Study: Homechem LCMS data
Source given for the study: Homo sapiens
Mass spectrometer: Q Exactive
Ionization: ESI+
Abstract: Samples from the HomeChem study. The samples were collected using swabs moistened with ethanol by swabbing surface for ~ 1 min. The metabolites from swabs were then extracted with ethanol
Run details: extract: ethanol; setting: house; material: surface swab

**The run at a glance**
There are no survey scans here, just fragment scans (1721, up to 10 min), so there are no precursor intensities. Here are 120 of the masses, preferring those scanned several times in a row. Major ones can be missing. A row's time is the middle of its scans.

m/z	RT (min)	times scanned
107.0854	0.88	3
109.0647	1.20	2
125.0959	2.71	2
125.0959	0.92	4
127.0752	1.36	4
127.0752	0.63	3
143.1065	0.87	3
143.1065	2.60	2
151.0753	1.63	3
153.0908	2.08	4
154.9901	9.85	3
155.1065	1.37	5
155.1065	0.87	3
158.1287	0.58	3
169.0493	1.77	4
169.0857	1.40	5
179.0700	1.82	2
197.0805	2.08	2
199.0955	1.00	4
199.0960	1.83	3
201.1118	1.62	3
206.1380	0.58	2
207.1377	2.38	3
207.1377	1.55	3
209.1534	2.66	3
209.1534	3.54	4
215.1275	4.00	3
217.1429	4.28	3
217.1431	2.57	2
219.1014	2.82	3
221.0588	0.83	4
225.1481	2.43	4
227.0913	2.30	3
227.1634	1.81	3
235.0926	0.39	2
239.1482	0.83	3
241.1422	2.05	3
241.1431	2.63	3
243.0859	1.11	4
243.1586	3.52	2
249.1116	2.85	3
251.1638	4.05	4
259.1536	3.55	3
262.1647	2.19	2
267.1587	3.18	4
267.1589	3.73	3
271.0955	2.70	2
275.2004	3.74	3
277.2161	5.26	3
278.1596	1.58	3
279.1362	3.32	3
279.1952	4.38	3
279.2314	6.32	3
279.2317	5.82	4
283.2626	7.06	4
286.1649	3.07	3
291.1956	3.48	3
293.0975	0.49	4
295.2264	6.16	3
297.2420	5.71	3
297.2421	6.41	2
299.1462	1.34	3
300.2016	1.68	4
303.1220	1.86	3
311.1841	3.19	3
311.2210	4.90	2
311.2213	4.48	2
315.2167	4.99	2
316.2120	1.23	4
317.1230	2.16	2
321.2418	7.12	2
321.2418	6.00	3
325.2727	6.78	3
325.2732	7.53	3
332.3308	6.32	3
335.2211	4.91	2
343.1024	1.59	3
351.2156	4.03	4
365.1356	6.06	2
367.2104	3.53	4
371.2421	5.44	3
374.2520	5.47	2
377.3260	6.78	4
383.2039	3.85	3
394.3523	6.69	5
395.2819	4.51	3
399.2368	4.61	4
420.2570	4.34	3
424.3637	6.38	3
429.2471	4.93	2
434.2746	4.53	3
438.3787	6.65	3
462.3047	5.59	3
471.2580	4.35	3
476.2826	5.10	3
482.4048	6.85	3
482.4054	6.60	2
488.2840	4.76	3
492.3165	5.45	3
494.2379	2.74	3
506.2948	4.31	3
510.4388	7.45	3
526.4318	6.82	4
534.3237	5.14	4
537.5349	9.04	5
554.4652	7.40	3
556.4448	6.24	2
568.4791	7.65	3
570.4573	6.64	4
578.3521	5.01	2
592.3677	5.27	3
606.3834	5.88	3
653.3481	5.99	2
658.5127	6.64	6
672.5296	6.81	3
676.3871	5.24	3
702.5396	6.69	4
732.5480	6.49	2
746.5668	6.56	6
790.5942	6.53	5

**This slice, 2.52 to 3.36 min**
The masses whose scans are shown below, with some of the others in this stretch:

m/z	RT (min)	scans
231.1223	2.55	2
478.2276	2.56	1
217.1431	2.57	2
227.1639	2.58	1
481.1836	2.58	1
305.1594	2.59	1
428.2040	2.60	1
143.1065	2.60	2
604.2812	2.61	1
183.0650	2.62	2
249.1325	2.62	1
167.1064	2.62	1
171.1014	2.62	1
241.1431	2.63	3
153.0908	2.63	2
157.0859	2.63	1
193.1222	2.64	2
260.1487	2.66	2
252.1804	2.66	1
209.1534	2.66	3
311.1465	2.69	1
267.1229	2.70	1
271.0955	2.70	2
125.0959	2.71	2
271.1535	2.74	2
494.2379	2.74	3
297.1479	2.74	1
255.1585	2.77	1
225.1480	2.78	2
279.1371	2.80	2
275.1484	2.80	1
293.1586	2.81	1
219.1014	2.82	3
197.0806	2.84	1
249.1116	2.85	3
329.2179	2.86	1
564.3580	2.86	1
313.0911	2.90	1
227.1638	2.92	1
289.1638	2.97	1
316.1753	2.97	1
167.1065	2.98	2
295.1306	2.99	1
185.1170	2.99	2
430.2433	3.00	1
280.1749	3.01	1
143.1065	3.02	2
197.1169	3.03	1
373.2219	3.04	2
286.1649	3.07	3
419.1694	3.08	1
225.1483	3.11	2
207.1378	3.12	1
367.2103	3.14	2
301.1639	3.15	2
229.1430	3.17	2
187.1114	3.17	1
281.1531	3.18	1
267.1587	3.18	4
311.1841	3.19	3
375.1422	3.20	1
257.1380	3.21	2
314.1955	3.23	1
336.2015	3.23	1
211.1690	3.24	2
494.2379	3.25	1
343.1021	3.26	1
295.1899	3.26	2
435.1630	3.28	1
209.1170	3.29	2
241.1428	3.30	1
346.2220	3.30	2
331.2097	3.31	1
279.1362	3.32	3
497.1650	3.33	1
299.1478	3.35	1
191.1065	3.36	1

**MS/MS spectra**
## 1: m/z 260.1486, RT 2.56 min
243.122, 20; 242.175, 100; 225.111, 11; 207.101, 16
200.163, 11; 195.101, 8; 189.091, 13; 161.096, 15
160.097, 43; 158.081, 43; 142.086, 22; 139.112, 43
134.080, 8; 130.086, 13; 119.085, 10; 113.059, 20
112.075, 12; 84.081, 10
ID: Ion formula probably C12H22NO5+.
Annotated peaks:
  84.081: C5H10N+
  112.075: C6H10NO+
  113.059: C6H9O2+
  119.085: C9H11+
  130.086: C6H12NO2+
  134.080: C5H12NO3+
  139.112: C9H15O+
  142.086: C7H12NO2+
  158.081: C7H12NO3+
  160.097: C7H14NO3+
  161.096: C11H13O+
  189.091: C12H13O2+
  195.101: C11H15O3+
  207.101: C12H15O3+ (loss of 2 H2O + NH3)
  225.111: C12H17O4+ (loss of H2O + NH3)
  243.122: C12H19O5+ (loss of NH3)

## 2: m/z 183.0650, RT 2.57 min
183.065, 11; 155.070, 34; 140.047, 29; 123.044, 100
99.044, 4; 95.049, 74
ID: Likely formula C9H10O4 ([M+H]+, ion C9H11O4+).
Chance of each structure for C9H10O4 [M+H]+:
  0.28 Syringaldehyde, COc1cc(C=O)cc(OC)c1O
  0.03 5-hydroxy-2,4-dimethoxybenzaldehyde, COc1cc(OC)c(C=O)cc1O
  0.03 4-hydroxy-2,5-dimethoxybenzaldehyde, COc1cc(C=O)c(OC)cc1O
  0.66 other
Annotated peaks:
  95.049: C6H7O+ (loss of C3H4O3)
  99.044: C5H7O2+ (loss of C4H4O2)
  123.044: C7H7O2+ (loss of C2H4O2)
  140.047: C7H8O3+•
  155.070: C8H11O3+ (loss of CO)
  183.065: C9H11O4+ precursor

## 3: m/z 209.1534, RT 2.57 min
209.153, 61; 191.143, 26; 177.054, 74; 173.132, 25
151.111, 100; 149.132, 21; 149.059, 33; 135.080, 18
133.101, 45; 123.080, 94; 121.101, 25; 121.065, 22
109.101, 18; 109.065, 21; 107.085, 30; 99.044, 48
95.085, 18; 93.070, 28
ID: Likely formula C13H20O2 ([M+H]+, ion C13H21O2+).
Chance of each structure for C13H20O2 [M+H]+:
  0.22 CC(=O)C=CC12OC1(C)CCCC2(C)C
  0.09 3,5,5-trimethyl-4-(3-oxobutyl)cyclohex-2-en-1-one, CC(=O)CCC1C(C)=CC(=O)CC1(C)C
  0.69 other
Annotated peaks:
  93.070: C7H9+
  95.085: C7H11+
  99.044: C5H7O2+
  107.085: C8H11+
  109.065: C7H9O+
  109.101: C8H13+
  121.065: C8H9O+ (loss of C5H12O)
  133.101: C10H13+ (loss of C3H8O2)
  149.132: C11H17+ (loss of C2H4O2)
  151.111: C10H15O+ (loss of C3H6O)
  173.132: C13H17+ (loss of 2 H2O)
  191.143: C13H19O+ (loss of H2O)
  209.153: C13H21O2+ precursor

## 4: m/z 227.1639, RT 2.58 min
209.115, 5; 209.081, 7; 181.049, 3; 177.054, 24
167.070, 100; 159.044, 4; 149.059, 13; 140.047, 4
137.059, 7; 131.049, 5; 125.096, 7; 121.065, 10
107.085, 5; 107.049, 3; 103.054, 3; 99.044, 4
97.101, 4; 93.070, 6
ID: The ion is C13H23O3+. A better scan would help confirm this. Much of the strong signal is not assigned to this ion.

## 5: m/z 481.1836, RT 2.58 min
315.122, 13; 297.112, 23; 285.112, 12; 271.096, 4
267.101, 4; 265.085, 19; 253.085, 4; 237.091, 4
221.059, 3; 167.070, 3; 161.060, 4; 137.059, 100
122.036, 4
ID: Ion formula probably C27H29O8+.
Annotated peaks:
  137.059: C8H9O2+
  237.091: C16H13O2+
  265.085: C17H13O3+
  271.096: C16H15O4+
  285.112: C17H17O4+
  297.112: C18H17O4+
  315.122: C18H19O5+

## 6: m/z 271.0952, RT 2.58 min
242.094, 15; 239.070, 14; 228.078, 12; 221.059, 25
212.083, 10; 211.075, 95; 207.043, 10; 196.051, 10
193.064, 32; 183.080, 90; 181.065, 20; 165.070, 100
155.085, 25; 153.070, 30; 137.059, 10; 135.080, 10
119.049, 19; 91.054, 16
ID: Tentatively COc1cc(C=Cc2ccc(O)c(C=O)c2)ccc1O or a related isomer (C16H14O4, [M+H]+).
Chance of each structure for C16H14O4 [M+H]+:
  0.12 COc1cc(C=Cc2ccc(O)c(C=O)c2)ccc1O
  0.05 COc1cc(C=Cc2ccc(O)cc2)cc(C=O)c1O (in silico)
  0.83 other
Annotated peaks:
  91.054: C7H7+
  119.049: C8H7O+
  137.059: C8H9O2+
  153.070: C12H9+
  155.085: C12H11+
  165.070: C13H9+
  181.065: C13H9O+ (loss of C3H6O3)
  183.080: C13H11O+ (loss of C3H4O3)
  193.064: C14H9O+ (loss of C2H6O3)
  196.051: C13H8O2+•
  211.075: C14H11O2+ (loss of C2H4O2)
  212.083: C14H12O2+•
  221.059: C15H9O2+
  228.078: C14H12O3+•
  239.070: C15H11O3+ (loss of CH4O)
  242.094: C15H14O3+•

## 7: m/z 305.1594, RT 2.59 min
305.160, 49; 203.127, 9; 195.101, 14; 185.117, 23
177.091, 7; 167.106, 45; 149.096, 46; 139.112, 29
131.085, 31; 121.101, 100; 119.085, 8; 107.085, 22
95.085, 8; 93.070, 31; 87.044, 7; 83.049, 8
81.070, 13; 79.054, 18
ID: Likely formula C14H24O7 ([M+H]+, ion C14H25O7+).
Annotated peaks:
  79.054: C6H7+
  81.070: C6H9+
  83.049: C5H7O+
  87.044: C4H7O2+
  93.070: C7H9+
  95.085: C7H11+
  107.085: C8H11+
  119.085: C9H11+
  131.085: C10H11+
  139.112: C9H15O+
  149.096: C10H13O+
  167.106: C10H15O2+
  177.091: C11H13O2+
  185.117: C10H17O3+
  195.101: C11H15O3+
  203.127: C10H19O4+
  305.160: C14H25O7+ precursor

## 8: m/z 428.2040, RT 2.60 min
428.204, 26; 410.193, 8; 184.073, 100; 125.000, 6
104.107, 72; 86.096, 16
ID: Likely the lipid LPC 9:1;O2 (C17H34NO9P, [M+H]+).
Annotated peaks:
  86.096: C5H12N+
  104.107: C5H14NO+
  125.000: C2H6O4P+
  184.073: C5H15NO4P+
  410.193: C17H33NO8P+ (loss of H2O)
  428.204: C17H35NO9P+ precursor

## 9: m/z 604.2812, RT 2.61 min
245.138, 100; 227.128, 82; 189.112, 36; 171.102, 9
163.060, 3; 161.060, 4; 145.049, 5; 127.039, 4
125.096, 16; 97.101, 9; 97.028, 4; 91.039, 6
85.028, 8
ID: Likely formula C24H42O16 ([M+NH4]+, ion C24H46NO16+).
Annotated peaks:
  85.028: C4H5O2+
  91.039: C3H7O3+
  97.101: C7H13+
  145.049: C6H9O4+
  171.102: C9H15O3+
  189.112: C9H17O4+
  227.128: C12H19O4+
  245.138: C12H21O5+

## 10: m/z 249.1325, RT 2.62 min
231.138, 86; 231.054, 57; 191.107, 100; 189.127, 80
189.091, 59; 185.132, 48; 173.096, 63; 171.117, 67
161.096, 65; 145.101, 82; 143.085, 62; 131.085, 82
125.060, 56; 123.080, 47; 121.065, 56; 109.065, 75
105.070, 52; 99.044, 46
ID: Ion formula probably C11H21O6+. A better scan would help confirm this.

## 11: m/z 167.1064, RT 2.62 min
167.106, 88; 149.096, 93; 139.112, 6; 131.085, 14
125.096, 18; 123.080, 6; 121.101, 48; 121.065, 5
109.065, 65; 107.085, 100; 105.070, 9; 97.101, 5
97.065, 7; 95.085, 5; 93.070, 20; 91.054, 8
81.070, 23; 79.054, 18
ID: The ion is C10H15O2+.
Annotated peaks:
  79.054: C6H7+ (loss of C4H8O2)
  81.070: C6H9+ (loss of C4H6O2)
  91.054: C7H7+ (loss of C3H8O2)
  93.070: C7H9+ (loss of C3H6O2)
  95.085: C7H11+ (loss of C3H4O2)
  97.065: C6H9O+ (loss of C4H6O)
  97.101: C7H13+ (loss of C3H2O2)
  105.070: C8H9+ (loss of C2H6O2)
  107.085: C8H11+ (loss of C2H4O2)
  109.065: C7H9O+ (loss of C3H6O)
  121.065: C8H9O+ (loss of C2H6O)
  131.085: C10H11+ (loss of 2 H2O)
  139.112: C9H15O+ (loss of CO)
  149.096: C10H13O+ (loss of H2O)
  167.106: C10H15O2+ precursor

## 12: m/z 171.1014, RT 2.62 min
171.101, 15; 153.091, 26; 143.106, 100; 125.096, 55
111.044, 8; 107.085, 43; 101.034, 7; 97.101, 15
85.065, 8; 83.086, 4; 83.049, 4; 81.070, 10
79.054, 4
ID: The ion is C9H15O3+.
Annotated peaks:
  79.054: C6H7+ (loss of C3H8O3)
  81.070: C6H9+ (loss of C3H6O3)
  83.086: C6H11+ (loss of C3H4O3)
  85.065: C5H9O+ (loss of C4H6O2)
  97.101: C7H13+ (loss of C2H2O3)
  107.085: C8H11+ (loss of CH2O2 + H2O)
  111.044: C6H7O2+ (loss of C3H8O)
  143.106: C8H15O2+ (loss of CO)
  153.091: C9H13O2+ (loss of H2O)
  171.101: C9H15O3+ precursor

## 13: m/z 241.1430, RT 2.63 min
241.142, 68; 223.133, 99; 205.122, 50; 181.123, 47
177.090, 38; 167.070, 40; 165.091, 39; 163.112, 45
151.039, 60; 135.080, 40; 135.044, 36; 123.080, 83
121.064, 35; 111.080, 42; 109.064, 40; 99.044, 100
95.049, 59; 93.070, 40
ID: Likely formula C13H20O4 ([M+H]+, ion C13H21O4+). A better scan would help confirm this.
Annotated peaks:
  93.070: C7H9+
  95.049: C6H7O+
  99.044: C5H7O2+
  109.064: C7H9O+
  111.080: C7H11O+
  121.064: C8H9O+
  163.112: C11H15O+ (loss of C2H6O3)
  165.091: C10H13O2+ (loss of C3H8O2)
  167.070: C9H11O3+ (loss of C4H10O)
  177.090: C11H13O2+
  181.123: C11H17O2+ (loss of C2H4O2)
  205.122: C13H17O2+ (loss of 2 H2O)
  223.133: C13H19O3+ (loss of H2O)
  241.142: C13H21O4+ precursor

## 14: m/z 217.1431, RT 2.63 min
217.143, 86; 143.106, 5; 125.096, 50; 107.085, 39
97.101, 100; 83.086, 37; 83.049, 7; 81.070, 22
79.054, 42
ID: A weak lead: MG 8:0;O, C11H22O5, [M+H-H2O]+.
Annotated peaks:
  79.054: C6H7+
  81.070: C6H9+
  83.049: C5H7O+
  83.086: C6H11+
  97.101: C7H13+
  107.085: C8H11+
  143.106: C8H15O2+ (loss of C3H6O2)
  217.143: C11H21O4+ precursor

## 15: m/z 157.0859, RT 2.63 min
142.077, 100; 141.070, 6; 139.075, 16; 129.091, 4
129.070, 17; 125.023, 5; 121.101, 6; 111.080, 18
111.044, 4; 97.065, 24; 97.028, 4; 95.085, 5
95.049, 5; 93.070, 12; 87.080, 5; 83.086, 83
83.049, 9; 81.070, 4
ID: The ion is C8H13O3+. May be an in-source fragment.
Annotated peaks:
  83.049: C5H7O+ (loss of C3H6O2)
  83.086: C6H11+ (loss of C2H2O3)
  87.080: C5H11O+ (loss of C3H2O2)
  93.070: C7H9+ (loss of CH2O2 + H2O)
  95.049: C6H7O+ (loss of C2H6O2)
  95.085: C7H11+ (loss of CH2O3)
  97.065: C6H9O+ (loss of C2H4O2)
  111.080: C7H11O+ (loss of CH2O2)
  139.075: C8H11O2+ (loss of H2O)

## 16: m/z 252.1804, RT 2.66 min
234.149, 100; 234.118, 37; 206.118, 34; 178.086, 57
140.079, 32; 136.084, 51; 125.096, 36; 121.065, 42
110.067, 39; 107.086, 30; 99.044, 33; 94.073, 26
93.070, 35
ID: Ion formula probably C11H26NO5+. Another ion of the same compound would help confirm this.

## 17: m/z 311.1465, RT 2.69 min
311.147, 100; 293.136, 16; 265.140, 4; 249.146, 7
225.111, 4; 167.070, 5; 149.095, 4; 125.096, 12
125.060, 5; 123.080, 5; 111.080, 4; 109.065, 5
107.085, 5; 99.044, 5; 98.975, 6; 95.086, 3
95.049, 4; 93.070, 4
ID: Likely formula C14H24O6 ([M+Na]+, ion C14H24NaO6+). A better scan would help confirm this.
Chance of each structure for C14H24O6 [M+Na]+:
  0.22 3,10-dihydroxy-4,9-dimethyldodec-6-enedioic acid, CC(CC=CCC(C)C(O)CC(=O)O)C(O)CC(=O)O
  0.78 other
Annotated peaks:
  93.070: C7H9+
  95.049: C6H7O+
  95.086: C7H11+
  99.044: C5H7O2+
  107.085: C8H11+
  109.065: C7H9O+
  111.080: C7H11O+
  125.060: C7H9O2+
  149.095: C10H13O+
  167.070: C9H11O3+
  225.111: C12H17O4+
  249.146: C13H22NaO3+ (loss of CH2O3)
  265.140: C13H22NaO4+ (loss of CH2O2)
  293.136: C14H22NaO5+ (loss of H2O)
  311.147: C14H24NaO6+ precursor

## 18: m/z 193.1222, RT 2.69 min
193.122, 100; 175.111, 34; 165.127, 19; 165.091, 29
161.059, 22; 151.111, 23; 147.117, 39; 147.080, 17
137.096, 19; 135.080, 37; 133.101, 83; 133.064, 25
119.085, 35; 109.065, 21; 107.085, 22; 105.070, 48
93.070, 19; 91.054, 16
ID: The ion is C12H17O2+.
Annotated peaks:
  91.054: C7H7+
  93.070: C7H9+
  105.070: C8H9+ (loss of C4H8O2)
  107.085: C8H11+ (loss of C4H6O2)
  109.065: C7H9O+ (loss of C5H8O)
  119.085: C9H11+ (loss of C3H6O2)
  133.064: C9H9O+ (loss of C3H8O)
  133.101: C10H13+ (loss of C2H4O2)
  137.096: C9H13O+ (loss of C3H4O)
  147.080: C10H11O+ (loss of C2H6O)
  147.117: C11H15+ (loss of CH2O2)
  151.111: C10H15O+ (loss of C2H2O)
  165.091: C10H13O2+ (loss of C2H4)
  165.127: C11H17O+ (loss of CO)
  175.111: C12H15O+ (loss of H2O)
  193.122: C12H17O2+ precursor

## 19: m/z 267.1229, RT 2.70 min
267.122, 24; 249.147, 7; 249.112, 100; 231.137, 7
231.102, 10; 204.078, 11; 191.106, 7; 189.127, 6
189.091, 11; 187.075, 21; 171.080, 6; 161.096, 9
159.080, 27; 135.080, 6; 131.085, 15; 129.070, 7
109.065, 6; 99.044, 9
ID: The ion is C14H19O5+.
Annotated peaks:
  99.044: C5H7O2+
  109.065: C7H9O+
  129.070: C10H9+
  131.085: C10H11+
  159.080: C11H11O+
  161.096: C11H13O+
  171.080: C12H11O+
  187.075: C12H11O2+
  189.091: C12H13O2+ (loss of C2H6O3)
  189.127: C13H17O+ (loss of CH2O4)
  191.106: C12H15O2+ (loss of C2H4O3)
  204.078: C12H12O3+•
  231.102: C14H15O3+ (loss of 2 H2O)
  249.112: C14H17O4+ (loss of H2O)
  267.122: C14H19O5+ precursor

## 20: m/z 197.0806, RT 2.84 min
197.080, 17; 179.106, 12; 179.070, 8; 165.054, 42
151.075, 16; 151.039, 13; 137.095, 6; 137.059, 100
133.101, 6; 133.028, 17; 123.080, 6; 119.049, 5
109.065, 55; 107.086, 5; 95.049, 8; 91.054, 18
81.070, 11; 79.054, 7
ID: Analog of 1-(2,4-dihydroxy-5-methylphenyl)-2-(4-methylphenoxy)ethanone (Cc1ccc(OCC(=O)c2cc(C)c(O)cc2O)cc1); mass difference -76.0313, -C6H4. Likely C10H12O4, observed as [M+H]+. The scaffold is a hypothesis.
Annotated peaks:
  79.054: C6H7+
  81.070: C6H9+
  91.054: C7H7+
  95.049: C6H7O+
  109.065: C7H9O+ (loss of C3H4O3)
  119.049: C8H7O+ (loss of C2H6O3)
  137.059: C8H9O2+ (loss of C2H4O2)
  151.039: C8H7O3+ (loss of C2H6O)
  151.075: C9H11O2+ (loss of CH2O2)
  165.054: C9H9O3+ (loss of CH4O)
  179.070: C10H11O3+ (loss of H2O)
  197.080: C10H13O4+ precursor

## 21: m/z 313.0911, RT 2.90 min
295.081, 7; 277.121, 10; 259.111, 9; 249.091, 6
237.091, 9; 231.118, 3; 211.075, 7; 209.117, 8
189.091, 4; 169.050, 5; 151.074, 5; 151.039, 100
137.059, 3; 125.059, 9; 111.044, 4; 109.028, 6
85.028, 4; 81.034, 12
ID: Ion formula probably C14H17O8+.
Annotated peaks:
  81.034: C5H5O+
  109.028: C6H5O2+
  125.059: C7H9O2+
  151.039: C8H7O3+
  151.074: C9H11O2+
  169.050: C8H9O4+
  295.081: C14H15O7+ (loss of H2O)

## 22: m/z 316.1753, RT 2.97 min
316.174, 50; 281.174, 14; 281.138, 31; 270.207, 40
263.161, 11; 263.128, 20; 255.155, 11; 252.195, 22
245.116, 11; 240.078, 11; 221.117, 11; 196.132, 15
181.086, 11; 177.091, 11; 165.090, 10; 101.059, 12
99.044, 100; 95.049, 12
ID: Likely formula C15H22O6 ([M+NH4]+, ion C15H26NO6+).
Annotated peaks:
  95.049: C6H7O+
  99.044: C5H7O2+
  101.059: C5H9O2+
  165.090: C10H13O2+
  181.086: C10H13O3+
  196.132: C11H18NO2+
  221.117: C13H17O3+
  245.116: C15H17O3+
  263.128: C15H19O4+ (loss of 2 H2O + NH3)
  281.138: C15H21O5+ (loss of H2O + NH3)
  316.174: C15H26NO6+ precursor

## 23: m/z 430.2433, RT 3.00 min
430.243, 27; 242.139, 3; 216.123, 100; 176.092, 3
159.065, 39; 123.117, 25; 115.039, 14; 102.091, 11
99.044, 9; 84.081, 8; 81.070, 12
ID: The ion is C21H36NO8+. Likely class: Carboxylic acids and derivatives.
Annotated peaks:
  81.070: C6H9+
  84.081: C5H10N+
  99.044: C5H7O2+
  102.091: C5H12NO+
  115.039: C5H7O3+
  123.117: C9H15+
  159.065: C7H11O4+
  216.123: C10H18NO4+
  430.243: C21H36NO8+ precursor

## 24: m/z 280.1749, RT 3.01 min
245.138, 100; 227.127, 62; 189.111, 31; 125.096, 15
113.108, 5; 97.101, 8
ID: The ion is C12H26NO6+. Likely class: Hydroxy acids and derivatives.
Annotated peaks:
  97.101: C7H13+
  189.111: C9H17O4+ (loss of C3H9NO2)
  227.127: C12H19O4+ (loss of 2 H2O + NH3)
  245.138: C12H21O5+ (loss of H2O + NH3)

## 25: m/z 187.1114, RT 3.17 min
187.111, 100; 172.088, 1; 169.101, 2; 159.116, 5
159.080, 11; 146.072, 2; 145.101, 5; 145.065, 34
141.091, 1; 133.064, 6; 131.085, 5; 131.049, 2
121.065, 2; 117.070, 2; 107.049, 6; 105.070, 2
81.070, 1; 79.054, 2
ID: The ion is C13H15O+.
Annotated peaks:
  79.054: C6H7+
  81.070: C6H9+
  105.070: C8H9+ (loss of C5H6O)
  107.049: C7H7O+ (loss of C6H8)
  117.070: C9H9+ (loss of C4H6O)
  121.065: C8H9O+ (loss of C5H6)
  131.049: C9H7O+ (loss of C4H8)
  131.085: C10H11+ (loss of C3H4O)
  133.064: C9H9O+ (loss of C4H6)
  145.065: C10H9O+ (loss of C3H6)
  145.101: C11H13+ (loss of C2H2O)
  159.080: C11H11O+ (loss of C2H4)
  159.116: C12H15+ (loss of CO)
  169.101: C13H13+ (loss of H2O)
  187.111: C13H15O+ precursor

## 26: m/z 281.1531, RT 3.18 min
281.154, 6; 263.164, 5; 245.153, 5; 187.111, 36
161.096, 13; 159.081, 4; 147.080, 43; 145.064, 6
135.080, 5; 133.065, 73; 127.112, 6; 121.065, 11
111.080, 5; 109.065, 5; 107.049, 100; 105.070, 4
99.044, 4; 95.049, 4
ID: The ion is C19H21O2+.
Annotated peaks:
  99.044: C5H7O2+
  105.070: C8H9+
  107.049: C7H7O+
  109.065: C7H9O+
  111.080: C7H11O+
  121.065: C8H9O+
  127.112: C8H15O+
  133.065: C9H9O+
  145.064: C10H9O+
  147.080: C10H11O+
  159.081: C11H11O+
  161.096: C11H13O+
  187.111: C13H15O+ (loss of C6H6O)
  281.154: C19H21O2+ precursor

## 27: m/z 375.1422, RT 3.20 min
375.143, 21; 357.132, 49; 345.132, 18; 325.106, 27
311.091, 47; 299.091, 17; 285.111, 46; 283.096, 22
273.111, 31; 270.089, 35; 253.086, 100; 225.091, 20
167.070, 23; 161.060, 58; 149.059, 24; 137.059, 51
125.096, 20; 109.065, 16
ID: The ion is C20H23O7+.
Annotated peaks:
  109.065: C7H9O+
  137.059: C8H9O2+
  149.059: C9H9O2+
  161.060: C10H9O2+
  167.070: C9H11O3+
  225.091: C15H13O2+
  253.086: C16H13O3+
  270.089: C16H14O4+•
  273.111: C16H17O4+
  283.096: C17H15O4+ (loss of C3H8O3)
  285.111: C17H17O4+ (loss of C3H6O3)
  299.091: C17H15O5+ (loss of C3H8O2)
  311.091: C18H15O5+
  325.106: C19H17O5+
  345.132: C19H21O6+ (loss of CH2O)
  357.132: C20H21O6+ (loss of H2O)
  375.143: C20H23O7+ precursor

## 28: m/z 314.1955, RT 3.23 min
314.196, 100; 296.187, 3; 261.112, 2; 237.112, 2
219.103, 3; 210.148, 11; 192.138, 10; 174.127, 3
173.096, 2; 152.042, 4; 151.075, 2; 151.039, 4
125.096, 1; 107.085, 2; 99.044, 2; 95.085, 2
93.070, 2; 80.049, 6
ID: Ranked ion formulas (unconfirmed): C16H28NO5+ 0.77. If right, neutral C16H27NO5, [M+H]+. Under C16H28NO5+: fragments: 237.112 C13H17O4+, 210.148 C12H20NO2+, 192.138 C12H18NO+, 151.075 C9H11O2+, 151.039 C8H7O3+, 107.085 C8H11+, 99.044 C5H7O2+, 95.085 C7H11+, 93.070 C7H9+, 80.049 C5H6N+. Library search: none.

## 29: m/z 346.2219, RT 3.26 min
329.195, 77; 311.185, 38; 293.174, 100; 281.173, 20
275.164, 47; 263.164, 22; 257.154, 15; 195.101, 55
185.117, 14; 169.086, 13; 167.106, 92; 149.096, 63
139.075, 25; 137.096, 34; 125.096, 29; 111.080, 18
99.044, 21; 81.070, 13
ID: Likely formula C17H28O6 ([M+NH4]+, ion C17H32NO6+).
Annotated peaks:
  81.070: C6H9+
  99.044: C5H7O2+
  111.080: C7H11O+
  137.096: C9H13O+
  139.075: C8H11O2+
  149.096: C10H13O+
  167.106: C10H15O2+
  169.086: C9H13O3+
  185.117: C10H17O3+
  257.154: C17H21O2+
  263.164: C16H23O3+
  275.164: C17H23O3+
  293.174: C17H25O4+ (loss of 2 H2O + NH3)
  311.185: C17H27O5+ (loss of H2O + NH3)
  329.195: C17H29O6+ (loss of NH3)

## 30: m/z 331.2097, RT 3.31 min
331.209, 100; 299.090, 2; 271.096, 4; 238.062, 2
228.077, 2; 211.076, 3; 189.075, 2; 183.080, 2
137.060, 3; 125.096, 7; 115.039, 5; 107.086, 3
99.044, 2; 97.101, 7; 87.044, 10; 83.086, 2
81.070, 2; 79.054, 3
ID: Ion formula probably C13H27N6O4+. The call may need more than this one scan.
Annotated peaks:
  79.054: C6H7+
  81.070: C6H9+
  83.086: C6H11+
  87.044: C4H7O2+
  97.101: C7H13+
  99.044: C5H7O2+
  107.086: C8H11+
  115.039: C5H7O3+
  137.060: C8H9O2+
  331.209: C13H27N6O4+ precursor

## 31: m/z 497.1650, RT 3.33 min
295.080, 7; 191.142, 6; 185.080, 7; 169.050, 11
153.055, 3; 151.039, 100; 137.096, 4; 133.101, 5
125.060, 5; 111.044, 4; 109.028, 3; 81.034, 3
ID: The ion is C23H29O12+.
Annotated peaks:
  125.060: C7H9O2+
  133.101: C10H13+
  151.039: C8H7O3+
  169.050: C8H9O4+
  185.080: C9H13O4+
  191.142: C13H19O+
  295.080: C14H15O7+

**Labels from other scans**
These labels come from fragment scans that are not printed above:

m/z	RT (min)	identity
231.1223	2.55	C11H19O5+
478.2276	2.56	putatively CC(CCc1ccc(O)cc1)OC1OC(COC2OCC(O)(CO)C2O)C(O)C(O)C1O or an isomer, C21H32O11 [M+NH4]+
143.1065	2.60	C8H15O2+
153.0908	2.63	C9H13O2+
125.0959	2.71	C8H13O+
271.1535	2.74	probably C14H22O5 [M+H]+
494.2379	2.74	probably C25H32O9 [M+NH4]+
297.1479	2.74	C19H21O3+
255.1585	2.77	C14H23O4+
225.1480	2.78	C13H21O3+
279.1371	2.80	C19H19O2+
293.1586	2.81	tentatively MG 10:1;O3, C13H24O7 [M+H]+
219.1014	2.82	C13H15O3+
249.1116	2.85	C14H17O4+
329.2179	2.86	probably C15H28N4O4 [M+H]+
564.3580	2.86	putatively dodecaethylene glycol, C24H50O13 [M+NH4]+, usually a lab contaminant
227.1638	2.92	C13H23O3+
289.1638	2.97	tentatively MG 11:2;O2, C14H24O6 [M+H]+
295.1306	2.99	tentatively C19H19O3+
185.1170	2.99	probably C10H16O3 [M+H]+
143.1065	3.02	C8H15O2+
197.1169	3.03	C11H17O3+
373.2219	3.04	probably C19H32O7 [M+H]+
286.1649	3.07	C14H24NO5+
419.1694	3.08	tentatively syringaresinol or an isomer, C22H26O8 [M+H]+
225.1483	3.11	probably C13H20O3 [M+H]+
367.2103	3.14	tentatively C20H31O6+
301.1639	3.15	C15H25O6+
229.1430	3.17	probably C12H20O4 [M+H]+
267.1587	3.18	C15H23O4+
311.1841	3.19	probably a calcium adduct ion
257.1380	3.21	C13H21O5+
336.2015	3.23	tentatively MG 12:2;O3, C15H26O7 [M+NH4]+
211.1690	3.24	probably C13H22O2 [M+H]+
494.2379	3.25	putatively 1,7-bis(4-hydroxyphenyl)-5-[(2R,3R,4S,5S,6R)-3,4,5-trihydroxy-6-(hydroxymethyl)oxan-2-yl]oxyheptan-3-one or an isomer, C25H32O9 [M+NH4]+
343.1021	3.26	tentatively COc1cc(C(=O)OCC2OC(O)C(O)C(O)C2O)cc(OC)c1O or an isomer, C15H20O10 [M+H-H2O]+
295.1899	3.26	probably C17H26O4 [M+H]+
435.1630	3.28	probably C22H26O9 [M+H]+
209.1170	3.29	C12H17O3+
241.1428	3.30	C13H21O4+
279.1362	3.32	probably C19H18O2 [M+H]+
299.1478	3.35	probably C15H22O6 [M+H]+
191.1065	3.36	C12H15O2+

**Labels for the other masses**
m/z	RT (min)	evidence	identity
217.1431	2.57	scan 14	tentatively MG 8:0;O, C11H22O5 [M+H-H2O]+
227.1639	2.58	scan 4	probably C13H23O3+ (the spectrum may be mixed)
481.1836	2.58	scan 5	tentatively C27H29O8+
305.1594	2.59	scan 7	probably C14H24O7 [M+H]+
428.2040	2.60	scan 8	likely LPC 9:1;O2, C17H34NO9P [M+H]+
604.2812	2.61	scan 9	probably C24H42O16 [M+NH4]+
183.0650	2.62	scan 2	probably C9H10O4 [M+H]+
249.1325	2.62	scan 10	tentatively C11H21O6+
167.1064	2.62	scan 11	C10H15O2+
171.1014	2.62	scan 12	C9H15O3+
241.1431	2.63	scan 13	probably C13H20O4 [M+H]+
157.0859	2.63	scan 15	C8H13O3+
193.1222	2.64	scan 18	C12H17O2+
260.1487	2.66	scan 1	tentatively C12H22NO5+
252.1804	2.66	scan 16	tentatively C11H26NO5+
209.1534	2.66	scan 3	probably C13H20O2 [M+H]+
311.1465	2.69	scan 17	probably C14H24O6 [M+Na]+
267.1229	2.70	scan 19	C14H19O5+
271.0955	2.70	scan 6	tentatively COc1cc(C=Cc2ccc(O)c(C=O)c2)ccc1O or an isomer, C16H14O4 [M+H]+
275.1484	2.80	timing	probably [M+H-H2O]+ of the molecule that gives 293.1586 (tentatively MG 10:1;O3)
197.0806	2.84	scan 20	probably C10H12O4 [M+H]+
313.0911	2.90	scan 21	tentatively C14H17O8+
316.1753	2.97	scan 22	probably C15H22O6 [M+NH4]+
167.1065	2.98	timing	probably [M+H-H2O]+ of the molecule that gives 185.1170 (C10H16O3)
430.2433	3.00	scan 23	C21H36NO8+
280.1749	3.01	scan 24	C12H26NO6+
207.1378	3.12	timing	probably [M+H-H2O]+ of the molecule that gives 225.1483 (C13H20O3)
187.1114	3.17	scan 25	C13H15O+
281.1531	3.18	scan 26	C19H21O2+
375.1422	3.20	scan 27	C20H23O7+
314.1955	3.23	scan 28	no label
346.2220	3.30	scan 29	probably C17H28O6 [M+NH4]+
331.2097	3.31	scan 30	tentatively C13H27N6O4+
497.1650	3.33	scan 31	C23H29O12+

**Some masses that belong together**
- At 2.81 min, 2 masses probably come from one molecule, tentatively MG 10:1;O3 (C13H24O7): 293.1586 [M+H]+ and 275.1484 [M+H-H2O]+.
- At 2.99 min, 2 masses probably come from one molecule, C10H16O3: 185.1170 [M+H]+ and 167.1065 [M+H-H2O]+.
- At 3.11 min, 2 masses probably come from one molecule, C13H20O3: 225.1483 [M+H]+ and 207.1378 [M+H-H2O]+.